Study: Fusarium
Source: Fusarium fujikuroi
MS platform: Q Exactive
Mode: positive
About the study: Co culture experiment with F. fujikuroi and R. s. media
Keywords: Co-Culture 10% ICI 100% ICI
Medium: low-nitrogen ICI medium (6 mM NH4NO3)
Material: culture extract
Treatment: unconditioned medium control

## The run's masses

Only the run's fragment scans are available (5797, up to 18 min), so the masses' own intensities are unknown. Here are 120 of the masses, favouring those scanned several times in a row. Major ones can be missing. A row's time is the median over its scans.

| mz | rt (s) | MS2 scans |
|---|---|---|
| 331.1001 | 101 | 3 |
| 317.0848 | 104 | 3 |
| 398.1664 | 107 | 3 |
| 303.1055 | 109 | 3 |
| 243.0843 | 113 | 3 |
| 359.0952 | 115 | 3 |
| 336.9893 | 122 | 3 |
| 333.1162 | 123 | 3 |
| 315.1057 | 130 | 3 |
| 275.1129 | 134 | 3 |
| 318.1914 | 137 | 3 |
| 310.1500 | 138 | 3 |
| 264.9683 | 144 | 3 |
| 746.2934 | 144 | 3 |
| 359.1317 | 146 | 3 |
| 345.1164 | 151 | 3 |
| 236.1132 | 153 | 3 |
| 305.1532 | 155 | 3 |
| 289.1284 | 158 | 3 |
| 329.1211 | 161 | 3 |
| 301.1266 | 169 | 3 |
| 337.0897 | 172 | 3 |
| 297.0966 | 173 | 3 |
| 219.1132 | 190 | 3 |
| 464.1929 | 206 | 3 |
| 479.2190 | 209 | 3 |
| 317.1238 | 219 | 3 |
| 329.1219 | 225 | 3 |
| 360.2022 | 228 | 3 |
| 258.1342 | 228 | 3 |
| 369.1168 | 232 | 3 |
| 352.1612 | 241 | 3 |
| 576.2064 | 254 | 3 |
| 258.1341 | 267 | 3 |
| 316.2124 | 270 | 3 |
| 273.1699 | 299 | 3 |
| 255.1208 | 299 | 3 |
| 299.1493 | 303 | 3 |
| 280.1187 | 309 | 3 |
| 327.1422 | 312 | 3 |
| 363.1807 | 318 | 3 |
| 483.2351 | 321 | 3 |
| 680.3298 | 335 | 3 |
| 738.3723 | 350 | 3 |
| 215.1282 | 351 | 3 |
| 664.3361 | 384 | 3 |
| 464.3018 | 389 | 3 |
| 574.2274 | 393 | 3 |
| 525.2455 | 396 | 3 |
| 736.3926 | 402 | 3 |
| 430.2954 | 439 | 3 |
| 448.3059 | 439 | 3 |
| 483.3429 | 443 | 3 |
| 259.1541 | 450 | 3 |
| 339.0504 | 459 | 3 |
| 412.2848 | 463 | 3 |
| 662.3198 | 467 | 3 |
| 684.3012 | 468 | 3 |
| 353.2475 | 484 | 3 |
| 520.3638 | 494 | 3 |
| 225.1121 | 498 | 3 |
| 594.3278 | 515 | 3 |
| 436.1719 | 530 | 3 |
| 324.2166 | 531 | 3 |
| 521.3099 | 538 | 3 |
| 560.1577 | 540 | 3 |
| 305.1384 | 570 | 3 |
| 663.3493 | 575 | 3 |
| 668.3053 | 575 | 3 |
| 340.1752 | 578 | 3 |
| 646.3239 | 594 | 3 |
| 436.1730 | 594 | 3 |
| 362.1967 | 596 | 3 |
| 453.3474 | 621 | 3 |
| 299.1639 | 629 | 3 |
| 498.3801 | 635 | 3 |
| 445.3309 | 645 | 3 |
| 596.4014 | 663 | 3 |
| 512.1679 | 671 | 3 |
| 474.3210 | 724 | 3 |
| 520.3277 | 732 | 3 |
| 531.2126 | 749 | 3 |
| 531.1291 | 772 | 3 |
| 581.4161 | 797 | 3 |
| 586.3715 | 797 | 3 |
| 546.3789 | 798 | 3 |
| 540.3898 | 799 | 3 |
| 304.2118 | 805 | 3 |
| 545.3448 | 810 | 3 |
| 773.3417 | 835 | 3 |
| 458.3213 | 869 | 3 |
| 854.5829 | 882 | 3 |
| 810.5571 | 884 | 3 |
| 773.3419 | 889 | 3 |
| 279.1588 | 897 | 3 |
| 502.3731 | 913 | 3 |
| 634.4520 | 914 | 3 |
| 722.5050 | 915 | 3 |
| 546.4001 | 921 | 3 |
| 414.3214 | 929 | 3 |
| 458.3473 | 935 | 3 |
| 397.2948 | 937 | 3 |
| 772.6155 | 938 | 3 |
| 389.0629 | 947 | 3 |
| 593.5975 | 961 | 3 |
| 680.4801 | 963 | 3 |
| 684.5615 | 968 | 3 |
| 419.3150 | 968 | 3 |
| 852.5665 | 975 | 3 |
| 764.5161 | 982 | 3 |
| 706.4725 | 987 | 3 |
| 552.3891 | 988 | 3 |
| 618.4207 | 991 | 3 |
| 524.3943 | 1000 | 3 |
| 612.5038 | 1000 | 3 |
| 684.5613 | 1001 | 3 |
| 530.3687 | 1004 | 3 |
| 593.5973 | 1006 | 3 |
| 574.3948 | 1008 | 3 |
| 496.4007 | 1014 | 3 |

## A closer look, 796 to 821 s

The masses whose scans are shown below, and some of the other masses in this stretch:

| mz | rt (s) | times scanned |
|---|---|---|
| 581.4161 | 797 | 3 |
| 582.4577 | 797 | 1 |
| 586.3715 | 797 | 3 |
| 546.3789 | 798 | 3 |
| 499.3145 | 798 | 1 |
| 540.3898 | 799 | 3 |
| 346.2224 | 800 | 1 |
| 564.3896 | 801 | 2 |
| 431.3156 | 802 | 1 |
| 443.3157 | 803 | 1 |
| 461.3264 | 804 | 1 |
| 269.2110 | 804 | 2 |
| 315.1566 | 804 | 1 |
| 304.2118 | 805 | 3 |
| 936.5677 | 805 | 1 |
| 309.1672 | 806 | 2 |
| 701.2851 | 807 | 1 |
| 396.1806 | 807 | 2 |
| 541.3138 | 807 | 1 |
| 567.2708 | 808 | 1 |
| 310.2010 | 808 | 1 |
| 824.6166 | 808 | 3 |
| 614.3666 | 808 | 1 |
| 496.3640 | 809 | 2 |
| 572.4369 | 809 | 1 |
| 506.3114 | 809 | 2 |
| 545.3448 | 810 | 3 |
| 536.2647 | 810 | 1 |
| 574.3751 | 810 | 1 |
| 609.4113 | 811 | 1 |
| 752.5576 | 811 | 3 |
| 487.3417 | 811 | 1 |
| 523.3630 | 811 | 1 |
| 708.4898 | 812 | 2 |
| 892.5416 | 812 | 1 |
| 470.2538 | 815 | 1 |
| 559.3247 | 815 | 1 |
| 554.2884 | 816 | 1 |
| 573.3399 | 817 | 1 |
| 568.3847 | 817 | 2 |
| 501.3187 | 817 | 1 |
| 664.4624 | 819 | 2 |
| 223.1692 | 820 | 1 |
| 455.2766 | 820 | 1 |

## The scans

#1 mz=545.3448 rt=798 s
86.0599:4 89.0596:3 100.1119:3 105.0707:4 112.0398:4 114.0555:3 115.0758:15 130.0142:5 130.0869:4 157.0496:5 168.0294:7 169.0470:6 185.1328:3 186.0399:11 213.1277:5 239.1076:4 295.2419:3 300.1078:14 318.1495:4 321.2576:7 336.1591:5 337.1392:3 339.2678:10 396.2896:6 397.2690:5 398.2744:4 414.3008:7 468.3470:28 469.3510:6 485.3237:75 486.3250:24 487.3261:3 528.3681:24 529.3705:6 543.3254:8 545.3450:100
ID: C30H50NaO7+; most likely C30H50O7 as [M+Na]+. No structure assigned.
Fragment ions: m/z 105.0707 C8H9+ | m/z 115.0758 C6H11O2+ | m/z 157.0496 C7H9O4+ | m/z 169.0470 C6H10NaO4+ | m/z 185.1328 C14H17+ | m/z 213.1277 C15H17O+ | m/z 239.1076 C16H15O2+ | m/z 468.3470 C27H48O6+• | m/z 485.3237 C28H46NaO5+ (C2H4O2 lost) | m/z 545.3450 C30H50NaO7+ (precursor)

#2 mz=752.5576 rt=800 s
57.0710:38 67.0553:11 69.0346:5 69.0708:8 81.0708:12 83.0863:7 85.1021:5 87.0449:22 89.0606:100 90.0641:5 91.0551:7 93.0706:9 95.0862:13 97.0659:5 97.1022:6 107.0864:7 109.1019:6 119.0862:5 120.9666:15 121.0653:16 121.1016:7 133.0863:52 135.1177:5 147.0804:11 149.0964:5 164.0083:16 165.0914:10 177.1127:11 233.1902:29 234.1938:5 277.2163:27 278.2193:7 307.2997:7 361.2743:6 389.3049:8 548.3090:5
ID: Probably PE O-36:2, C41H80NO7P, as [M+Na]+. This ion alone may not settle the call.
Fragment ions: m/z 57.0710 C4H9+ | m/z 67.0553 C5H7+ | m/z 69.0346 C4H5O+ | m/z 69.0708 C5H9+ | m/z 81.0708 C6H9+ | m/z 83.0863 C6H11+ | m/z 85.1021 C6H13+ | m/z 87.0449 C4H7O2+ | m/z 91.0551 C7H7+ | m/z 93.0706 C7H9+ | m/z 95.0862 C7H11+ | m/z 97.0659 C6H9O+ | m/z 97.1022 C7H13+ | m/z 107.0864 C8H11+ | m/z 109.1019 C8H13+ | m/z 119.0862 C9H11+ | m/z 121.0653 C8H9O+ | m/z 121.1016 C9H13+ | m/z 135.1177 C10H15+ | m/z 147.0804 C10H11O+ | m/z 149.0964 C10H13O+ | m/z 164.0083 C2H8NNaO4P+ | m/z 165.0914 C10H13O2+ | m/z 233.1902 C16H25O+

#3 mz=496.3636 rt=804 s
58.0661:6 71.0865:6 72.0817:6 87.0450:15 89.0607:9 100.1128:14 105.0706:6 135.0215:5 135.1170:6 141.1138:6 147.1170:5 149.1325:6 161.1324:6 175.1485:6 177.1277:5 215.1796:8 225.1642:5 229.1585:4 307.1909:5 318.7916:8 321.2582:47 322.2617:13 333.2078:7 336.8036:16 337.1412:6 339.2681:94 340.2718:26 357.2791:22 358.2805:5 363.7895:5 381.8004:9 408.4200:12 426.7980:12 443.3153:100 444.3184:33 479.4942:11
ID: [M+NH4]+ of C28H46O6; a weak lead is CCOC(=O)COC(=O)CCC(C)C1CCC2C3CCC4CC(O)CCC4(C)C3CC(O)C12C or something close to it. Much of the strong signal is not assigned to this ion.

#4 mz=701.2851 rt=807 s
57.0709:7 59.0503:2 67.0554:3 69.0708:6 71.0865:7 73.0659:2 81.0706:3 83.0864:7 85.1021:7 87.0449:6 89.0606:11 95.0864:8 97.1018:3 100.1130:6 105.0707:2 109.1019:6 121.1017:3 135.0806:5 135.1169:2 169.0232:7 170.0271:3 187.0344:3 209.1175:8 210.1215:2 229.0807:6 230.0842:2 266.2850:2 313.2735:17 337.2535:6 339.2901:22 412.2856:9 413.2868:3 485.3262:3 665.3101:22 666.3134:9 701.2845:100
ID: Best ion formula, uncertain: C39H47ClNaO8+.
Fragment ions: m/z 57.0709 C4H9+ | m/z 59.0503 C3H7O+ | m/z 67.0554 C5H7+ | m/z 69.0708 C5H9+ | m/z 71.0865 C5H11+ | m/z 73.0659 C4H9O+ | m/z 81.0706 C6H9+ | m/z 83.0864 C6H11+ | m/z 85.1021 C6H13+ | m/z 87.0449 C4H7O2+ | m/z 95.0864 C7H11+ | m/z 97.1018 C7H13+ | m/z 105.0707 C8H9+ | m/z 109.1019 C8H13+ | m/z 121.1017 C9H13+ | m/z 135.0806 C9H11O+ | m/z 135.1169 C10H15+ | m/z 209.1175 C12H17O3+ | m/z 313.2735 C19H37O3+ | m/z 665.3101 C39H46NaO8+ (HCl lost) | m/z 701.2845 C39H47ClNaO8+ (precursor)

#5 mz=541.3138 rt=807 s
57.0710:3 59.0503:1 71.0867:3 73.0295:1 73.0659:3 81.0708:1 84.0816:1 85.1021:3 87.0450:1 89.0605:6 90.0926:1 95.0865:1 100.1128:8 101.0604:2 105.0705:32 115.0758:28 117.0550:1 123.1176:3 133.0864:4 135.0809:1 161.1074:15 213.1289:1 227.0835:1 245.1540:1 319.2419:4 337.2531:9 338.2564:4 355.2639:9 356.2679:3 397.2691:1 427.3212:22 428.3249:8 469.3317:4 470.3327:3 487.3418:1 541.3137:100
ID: By mass alone: 161.1074 C10H13N2+, 123.1176 C9H15+, 105.0705 C8H9+, 101.0604 C5H9O2+, 100.1128 C6H14N+, 89.0605 C4H9O2+, 85.1021 C6H13+, 73.0659 C4H9O+, 71.0867 C5H11+, 57.0710 C4H9+. Commonly read as 89.0605 (polyethylene glycol unit), though other structures fit.

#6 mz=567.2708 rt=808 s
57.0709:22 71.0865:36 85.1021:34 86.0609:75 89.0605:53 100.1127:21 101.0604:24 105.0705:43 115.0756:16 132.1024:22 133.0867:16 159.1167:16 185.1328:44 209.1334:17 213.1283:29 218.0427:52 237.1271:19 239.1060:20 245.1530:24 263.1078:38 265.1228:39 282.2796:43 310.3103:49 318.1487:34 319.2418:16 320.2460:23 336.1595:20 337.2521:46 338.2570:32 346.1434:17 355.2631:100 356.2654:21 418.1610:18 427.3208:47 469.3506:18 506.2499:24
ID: By mass alone: 159.1167 C12H15+, 133.0867 C6H13O3+, 105.0705 C8H9+, 101.0604 C5H9O2+, 100.1127 C6H14N+, 89.0605 C4H9O2+, 86.0609 C4H8NO+, 85.1021 C6H13+, 71.0865 C5H11+, 57.0709 C4H9+. Commonly read as 133.0867 (polyethylene glycol unit), 89.0605 (polyethylene glycol unit), though other structures fit.

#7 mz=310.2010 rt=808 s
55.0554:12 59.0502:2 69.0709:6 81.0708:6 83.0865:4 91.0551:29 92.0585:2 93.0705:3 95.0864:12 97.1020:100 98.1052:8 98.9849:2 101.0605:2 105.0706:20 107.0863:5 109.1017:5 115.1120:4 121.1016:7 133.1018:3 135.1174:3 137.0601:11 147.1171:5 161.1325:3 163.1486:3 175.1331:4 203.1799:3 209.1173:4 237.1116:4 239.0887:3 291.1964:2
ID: C17H28NO4+; most likely C17H24O4 as [M+NH4]+. No structure assigned.
Fragment ions: m/z 55.0554 C4H7+ | m/z 69.0709 C5H9+ | m/z 81.0708 C6H9+ | m/z 91.0551 C7H7+ | m/z 95.0864 C7H11+ | m/z 97.1020 C7H13+ | m/z 105.0706 C8H9+ | m/z 107.0863 C8H11+ | m/z 109.1017 C8H13+ | m/z 121.1016 C9H13+ (C8H15NO4 lost) | m/z 137.0601 C8H9O2+ (C9H19NO2 lost) | m/z 147.1171 C11H15+ (C6H13NO4 lost) | m/z 209.1173 C12H17O3+ (C5H11NO lost) | m/z 237.1116 C13H17O4+ (C4H11N lost)

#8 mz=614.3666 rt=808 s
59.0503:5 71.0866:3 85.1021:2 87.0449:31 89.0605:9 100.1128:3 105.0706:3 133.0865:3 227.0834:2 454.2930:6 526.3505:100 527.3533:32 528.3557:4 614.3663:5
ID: By mass alone: 89.0605 C4H9O2+, 87.0449 C4H7O2+.

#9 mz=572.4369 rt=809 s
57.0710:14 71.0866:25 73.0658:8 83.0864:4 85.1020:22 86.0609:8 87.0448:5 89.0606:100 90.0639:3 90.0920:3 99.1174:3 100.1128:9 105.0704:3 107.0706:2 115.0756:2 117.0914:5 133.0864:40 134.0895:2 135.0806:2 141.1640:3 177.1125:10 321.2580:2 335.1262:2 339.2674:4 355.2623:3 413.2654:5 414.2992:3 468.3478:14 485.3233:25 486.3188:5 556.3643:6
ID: Ion formula C28H62NO10+; adduct and structure open. Likely class: Organooxygen compounds.
Fragment ions: m/z 57.0710 C4H9+ | m/z 71.0866 C5H11+ | m/z 73.0658 C4H9O+ | m/z 83.0864 C6H11+ | m/z 85.1020 C6H13+ | m/z 87.0448 C4H7O2+ | m/z 89.0606 C4H9O2+ | m/z 117.0914 C6H13O2+ | m/z 133.0864 C6H13O3+ | m/z 177.1125 C8H17O4+ | m/z 468.3478 C27H48O6+•

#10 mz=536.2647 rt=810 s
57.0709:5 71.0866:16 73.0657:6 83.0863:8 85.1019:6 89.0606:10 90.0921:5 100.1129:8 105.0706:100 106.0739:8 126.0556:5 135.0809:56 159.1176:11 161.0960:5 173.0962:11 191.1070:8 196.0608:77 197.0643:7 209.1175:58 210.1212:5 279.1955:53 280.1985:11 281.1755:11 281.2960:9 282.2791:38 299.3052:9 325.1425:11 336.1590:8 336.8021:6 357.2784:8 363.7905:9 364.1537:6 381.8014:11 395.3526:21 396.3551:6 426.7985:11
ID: By mass alone: 159.1176 C12H15+, 126.0556 C6H8NO2+, 105.0706 C8H9+, 100.1129 C6H14N+, 89.0606 C4H9O2+, 85.1019 C6H13+, 83.0863 C6H11+, 73.0657 C4H9O+, 71.0866 C5H11+.

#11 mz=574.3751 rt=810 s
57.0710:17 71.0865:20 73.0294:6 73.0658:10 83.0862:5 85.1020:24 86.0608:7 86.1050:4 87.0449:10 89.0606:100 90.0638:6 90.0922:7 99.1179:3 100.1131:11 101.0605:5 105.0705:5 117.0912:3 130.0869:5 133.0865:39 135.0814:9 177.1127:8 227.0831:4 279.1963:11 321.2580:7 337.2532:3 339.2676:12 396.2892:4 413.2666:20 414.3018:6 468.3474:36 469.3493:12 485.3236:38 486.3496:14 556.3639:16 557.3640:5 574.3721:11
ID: Best ion formula, uncertain: C33H52NO7+. This scan alone may not settle the call.
Fragment ions: m/z 57.0710 C4H9+ | m/z 71.0865 C5H11+ | m/z 73.0294 C3H5O2+ | m/z 73.0658 C4H9O+ | m/z 83.0862 C6H11+ | m/z 85.1020 C6H13+ | m/z 86.0608 C4H8NO+ | m/z 87.0449 C4H7O2+ | m/z 90.0922 C4H12NO+ | m/z 100.1131 C6H14N+ | m/z 101.0605 C5H9O2+ | m/z 105.0705 C8H9+ | m/z 130.0869 C6H12NO2+ | m/z 135.0814 C9H11O+ | m/z 279.1963 C17H27O3+ | m/z 321.2580 C24H33+ | m/z 339.2676 C24H35O+ | m/z 396.2892 C26H38NO2+ (C7H14O5 lost) | m/z 414.3018 C26H40NO3+ (C7H12O4 lost) | m/z 468.3474 C30H46NO3+ (C3H6O4 lost) | m/z 556.3639 C33H50NO6+ (H2O lost) | m/z 574.3721 C33H52NO7+ (precursor)

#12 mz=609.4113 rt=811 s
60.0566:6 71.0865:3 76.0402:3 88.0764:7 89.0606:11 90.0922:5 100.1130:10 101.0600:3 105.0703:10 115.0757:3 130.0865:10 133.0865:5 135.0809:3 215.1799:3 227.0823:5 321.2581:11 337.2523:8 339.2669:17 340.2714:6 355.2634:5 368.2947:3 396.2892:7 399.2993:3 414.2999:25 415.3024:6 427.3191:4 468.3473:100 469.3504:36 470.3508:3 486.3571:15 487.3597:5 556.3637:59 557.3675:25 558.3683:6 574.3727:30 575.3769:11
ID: C33H57N2O8+; most likely C33H53NO8 as [M+NH4]+. No structure assigned.
Ranked candidates for C33H53NO8 [M+NH4]+: CC(CCC(=O)NCC(=O)O)C1CCC2C3CCC4CC(OC(=O)CCCCCC(=O)O)CCC4(C)C3CC(O)C12C (in silico) (5%) | CC(CCC(=O)NCC(=O)O)C1CCC2C3C(O)CC4CC(OC(=O)CCCCCC(=O)O)CCC4(C)C3CCC12C (in silico) (5%) | something else (90%)
Fragment ions: m/z 88.0764 C4H10NO+ | m/z 90.0922 C4H12NO+ | m/z 100.1130 C6H14N+ | m/z 105.0703 C8H9+ | m/z 130.0865 C6H12NO2+ | m/z 227.0823 C13H11N2O2+ | m/z 321.2581 C24H33+ | m/z 339.2669 C19H35N2O3+ | m/z 355.2634 C24H35O2+ | m/z 414.2999 C26H40NO3+ (C7H17NO5 lost) | m/z 427.3191 C23H43N2O5+ (C10H14O3 lost) | m/z 468.3473 C30H46NO3+ | m/z 556.3637 C33H50NO6+ (2 H2O + NH3 lost) | m/z 574.3727 C33H52NO7+ (H2O + NH3 lost)

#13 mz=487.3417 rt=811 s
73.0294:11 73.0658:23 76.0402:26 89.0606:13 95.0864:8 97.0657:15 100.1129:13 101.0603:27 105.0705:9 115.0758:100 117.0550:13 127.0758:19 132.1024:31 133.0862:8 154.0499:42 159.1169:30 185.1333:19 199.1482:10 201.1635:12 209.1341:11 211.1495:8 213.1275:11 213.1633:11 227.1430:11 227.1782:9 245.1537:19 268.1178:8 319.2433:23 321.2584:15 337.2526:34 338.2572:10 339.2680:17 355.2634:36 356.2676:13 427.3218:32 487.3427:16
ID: Ion formula C30H47O5+; adduct and structure open. Likely class: Steroids and steroid derivatives.
Fragment ions: m/z 73.0294 C3H5O2+ | m/z 73.0658 C4H9O+ | m/z 95.0864 C7H11+ | m/z 97.0657 C6H9O+ | m/z 101.0603 C5H9O2+ | m/z 105.0705 C8H9+ | m/z 115.0758 C6H11O2+ | m/z 117.0550 C5H9O3+ | m/z 127.0758 C7H11O2+ | m/z 159.1169 C12H15+ | m/z 185.1333 C14H17+ | m/z 199.1482 C15H19+ | m/z 201.1635 C15H21+ | m/z 209.1341 C16H17+ | m/z 211.1495 C16H19+ | m/z 213.1275 C15H17O+ | m/z 213.1633 C16H21+ | m/z 227.1430 C16H19O+ | m/z 245.1537 C16H21O2+ | m/z 321.2584 C24H33+ (C6H14O5 lost) | m/z 337.2526 C24H33O+ (C6H14O4 lost) | m/z 339.2680 C24H35O+ (C6H12O4 lost) | m/z 355.2634 C24H35O2+ (C6H12O3 lost) | m/z 427.3218 C28H43O3+ (C2H4O2 lost) | m/z 487.3427 C30H47O5+ (precursor)

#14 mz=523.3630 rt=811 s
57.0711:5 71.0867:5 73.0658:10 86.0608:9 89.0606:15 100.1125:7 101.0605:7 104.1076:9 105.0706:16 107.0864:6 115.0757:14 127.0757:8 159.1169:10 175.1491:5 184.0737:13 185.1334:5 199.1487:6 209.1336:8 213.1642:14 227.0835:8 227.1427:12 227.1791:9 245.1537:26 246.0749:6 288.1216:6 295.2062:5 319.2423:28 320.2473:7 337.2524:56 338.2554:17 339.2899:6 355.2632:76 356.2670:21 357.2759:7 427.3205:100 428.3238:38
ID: This mass peaks at the same time as that of scan 1, and the two masses fit one molecule, C30H50O7, as [M+Na]+ there and [M+H]+ here. The ion is then C30H51O7+.

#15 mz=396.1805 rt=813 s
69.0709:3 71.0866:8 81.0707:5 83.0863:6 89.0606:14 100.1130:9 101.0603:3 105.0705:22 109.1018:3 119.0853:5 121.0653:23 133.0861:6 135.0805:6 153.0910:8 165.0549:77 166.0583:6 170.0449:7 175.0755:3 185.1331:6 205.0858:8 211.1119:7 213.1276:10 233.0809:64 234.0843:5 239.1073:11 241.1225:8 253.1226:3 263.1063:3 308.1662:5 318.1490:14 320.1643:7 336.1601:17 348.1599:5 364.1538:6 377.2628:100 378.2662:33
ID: Best ion formula, uncertain: C23H26NO5+.
Fragment ions: m/z 71.0866 C5H11+ | m/z 81.0707 C6H9+ | m/z 83.0863 C6H11+ | m/z 100.1130 C6H14N+ | m/z 105.0705 C8H9+ | m/z 119.0853 C9H11+ | m/z 121.0653 C8H9O+ | m/z 135.0805 C9H11O+ | m/z 153.0910 C9H13O2+ | m/z 165.0549 C9H9O3+ | m/z 170.0449 C7H8NO4+ | m/z 185.1331 C14H17+ | m/z 205.0858 C12H13O3+ (C11H13NO2 lost) | m/z 211.1119 C15H15O+ (C8H11NO4 lost) | m/z 213.1276 C15H17O+ (C8H9NO4 lost) | m/z 233.0809 C13H13O4+ (C10H13NO lost) | m/z 239.1073 C16H15O2+ (C7H11NO3 lost) | m/z 241.1225 C16H17O2+ (C7H9NO3 lost) | m/z 308.1662 C20H22NO2+ (C3H4O3 lost) | m/z 318.1490 C21H20NO2+ (C2H6O3 lost) | m/z 320.1643 C21H22NO2+ (C2H4O3 lost) | m/z 336.1601 C21H22NO3+ (C2H4O2 lost) | m/z 348.1599 C22H22NO3+ (CH4O2 lost) | m/z 364.1538 C22H22NO4+ (CH4O lost)

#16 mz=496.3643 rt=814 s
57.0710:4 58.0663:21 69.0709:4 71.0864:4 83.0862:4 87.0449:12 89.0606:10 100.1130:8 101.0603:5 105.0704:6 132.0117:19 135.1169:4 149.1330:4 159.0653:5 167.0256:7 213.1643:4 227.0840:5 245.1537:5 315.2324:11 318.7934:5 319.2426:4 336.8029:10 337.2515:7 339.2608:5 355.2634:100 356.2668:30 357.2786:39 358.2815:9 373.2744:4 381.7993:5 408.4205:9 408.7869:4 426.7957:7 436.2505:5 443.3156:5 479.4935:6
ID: Best ion formula, uncertain: C28H50NO6+. Much of the strong signal is not assigned to this ion.

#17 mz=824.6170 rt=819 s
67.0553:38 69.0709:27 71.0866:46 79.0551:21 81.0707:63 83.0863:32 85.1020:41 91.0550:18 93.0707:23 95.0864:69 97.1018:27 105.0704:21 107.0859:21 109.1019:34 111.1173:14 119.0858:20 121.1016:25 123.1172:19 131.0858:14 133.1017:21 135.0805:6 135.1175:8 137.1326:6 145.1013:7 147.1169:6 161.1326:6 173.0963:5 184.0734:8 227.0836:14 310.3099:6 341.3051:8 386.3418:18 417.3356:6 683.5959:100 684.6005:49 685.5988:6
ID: Ion formula C47H87NO8P+; adduct and structure open.
Fragment ions: m/z 67.0553 C5H7+ | m/z 69.0709 C5H9+ | m/z 71.0866 C5H11+ | m/z 79.0551 C6H7+ | m/z 81.0707 C6H9+ | m/z 83.0863 C6H11+ | m/z 85.1020 C6H13+ | m/z 91.0550 C7H7+ | m/z 93.0707 C7H9+ | m/z 95.0864 C7H11+ | m/z 97.1018 C7H13+ | m/z 105.0704 C8H9+ | m/z 107.0859 C8H11+ | m/z 109.1019 C8H13+ | m/z 111.1173 C8H15+ | m/z 119.0858 C9H11+ | m/z 121.1016 C9H13+ | m/z 123.1172 C9H15+ | m/z 131.0858 C10H11+ | m/z 133.1017 C10H13+ | m/z 135.0805 C9H11O+ | m/z 135.1175 C10H15+ | m/z 137.1326 C10H17+ | m/z 145.1013 C11H13+ | m/z 147.1169 C11H15+ | m/z 161.1326 C12H17+ | m/z 173.0963 C12H13O+ | m/z 184.0734 C5H15NO4P+ | m/z 227.0836 C11H16O3P+ | m/z 310.3099 C20H40NO+ | m/z 341.3051 C21H41O3+ | m/z 386.3418 C26H44NO+ | m/z 417.3356 C27H45O3+ | m/z 683.5959 C45H79O4+ (C2H8NO4P lost)

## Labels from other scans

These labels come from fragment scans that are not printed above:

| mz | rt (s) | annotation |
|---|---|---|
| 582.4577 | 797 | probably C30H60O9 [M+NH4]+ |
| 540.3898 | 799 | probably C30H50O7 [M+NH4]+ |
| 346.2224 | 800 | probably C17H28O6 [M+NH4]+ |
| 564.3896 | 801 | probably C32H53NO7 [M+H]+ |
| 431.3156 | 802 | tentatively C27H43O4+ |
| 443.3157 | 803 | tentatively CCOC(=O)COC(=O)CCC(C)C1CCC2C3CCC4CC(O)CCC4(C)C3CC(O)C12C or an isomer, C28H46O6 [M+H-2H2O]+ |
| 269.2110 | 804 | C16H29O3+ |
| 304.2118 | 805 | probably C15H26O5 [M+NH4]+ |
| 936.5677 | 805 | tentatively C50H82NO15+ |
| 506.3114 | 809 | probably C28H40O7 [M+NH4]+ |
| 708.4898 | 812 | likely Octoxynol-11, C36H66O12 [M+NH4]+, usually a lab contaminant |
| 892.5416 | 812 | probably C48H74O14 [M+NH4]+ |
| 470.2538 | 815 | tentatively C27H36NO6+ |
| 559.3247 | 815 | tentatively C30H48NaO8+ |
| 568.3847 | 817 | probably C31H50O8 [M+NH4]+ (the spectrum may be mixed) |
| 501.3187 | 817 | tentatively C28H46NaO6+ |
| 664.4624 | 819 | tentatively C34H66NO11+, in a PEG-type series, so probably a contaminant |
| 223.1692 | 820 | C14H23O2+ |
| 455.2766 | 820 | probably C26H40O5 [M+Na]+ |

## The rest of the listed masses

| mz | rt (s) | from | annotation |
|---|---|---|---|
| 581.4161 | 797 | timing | probably [M+NH4]+ of the molecule that gives 564.3896 (C32H53NO7) |
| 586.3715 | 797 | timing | probably [M+Na]+ of the molecule that gives 564.3896 (C32H53NO7) |
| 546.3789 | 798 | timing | probably [M+H-H2O]+ of the molecule that gives 564.3896 (C32H53NO7) |
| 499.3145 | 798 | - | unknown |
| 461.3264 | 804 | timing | probably [M+H-H2O]+ of the molecule that gives 443.3157 (C28H46O6) |
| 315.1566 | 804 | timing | probably [M+Na]+ of the molecule that gives 310.2010 (C17H24O4) |
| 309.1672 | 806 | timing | probably [M+Na]+ of the molecule that gives 304.2118 (C15H26O5) |
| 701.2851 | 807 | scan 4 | tentatively C39H47ClNaO8+ |
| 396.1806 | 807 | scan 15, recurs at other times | tentatively C23H26NO5+ (perhaps background, or a peak's tail) |
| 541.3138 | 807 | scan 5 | unknown |
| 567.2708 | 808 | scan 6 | unknown |
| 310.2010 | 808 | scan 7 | probably C17H24O4 [M+NH4]+ |
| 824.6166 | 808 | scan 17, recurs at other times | C47H87NO8P+ (perhaps background, or a peak's tail) |
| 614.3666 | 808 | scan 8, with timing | probably [M+Na]+ of the molecule that gives 609.4113 (C33H53NO8) |
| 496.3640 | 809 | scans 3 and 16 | tentatively CCOC(=O)COC(=O)CCC(C)C1CCC2C3CCC4CC(O)CCC4(C)C3CC(O)C12C or an isomer, C28H46O6 [M+NH4]+ (the spectrum may be mixed) |
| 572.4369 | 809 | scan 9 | C28H62NO10+ |
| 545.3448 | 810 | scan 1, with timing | probably [M+Na]+ of the molecule that gives 523.3630 (C30H50O7) |
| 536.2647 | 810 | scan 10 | unknown |
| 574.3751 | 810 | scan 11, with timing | probably [M+H-H2O]+ of the molecule that gives 609.4113 (C33H53NO8) |
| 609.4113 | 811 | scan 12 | probably C33H53NO8 [M+NH4]+ |
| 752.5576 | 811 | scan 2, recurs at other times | likely PE O-36:2, C41H80NO7P [M+Na]+ (perhaps background, or a peak's tail) |
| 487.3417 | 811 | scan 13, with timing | probably [M+H-2H2O]+ of the molecule that gives 523.3630 (C30H50O7) |
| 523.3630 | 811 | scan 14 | probably C30H50O7 [M+H]+ (the spectrum may be mixed) |
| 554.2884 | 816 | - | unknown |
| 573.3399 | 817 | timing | probably [M+Na]+ of the molecule that gives 568.3847 (C31H50O8) |

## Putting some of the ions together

- At 801 s, 4 masses probably come from one molecule, C32H53NO7: 564.3896 [M+H]+, 586.3715 [M+Na]+, 581.4161 [M+NH4]+ and 546.3789 [M+H-H2O]+.
- At 803 s, 2 masses probably come from one molecule, tentatively CCOC(=O)COC(=O)CCC(C)C1CCC2C3CCC4CC(O)CCC4(C)C3CC(O)C12C or an isomer (C28H46O6): 443.3157 [M+H-2H2O]+ and 461.3264 [M+H-H2O]+.
- At 805 s, 2 masses probably come from one molecule, C15H26O5: 304.2118 [M+NH4]+ and 309.1672 [M+Na]+.
- At 808 s, 2 masses probably come from one molecule, C17H24O4: 310.2010 [M+NH4]+ and 315.1566 [M+Na]+.
- At 811 s, 3 masses probably come from one molecule, C33H53NO8: 609.4113 [M+NH4]+, 614.3666 [M+Na]+ and 574.3751 [M+H-H2O]+.
- At 811 s, 3 masses probably come from one molecule, C30H50O7: 523.3630 [M+H]+, 545.3448 [M+Na]+ and 487.3417 [M+H-2H2O]+.
- At 817 s, 2 masses probably come from one molecule, C31H50O8: 568.3847 [M+NH4]+ and 573.3399 [M+Na]+.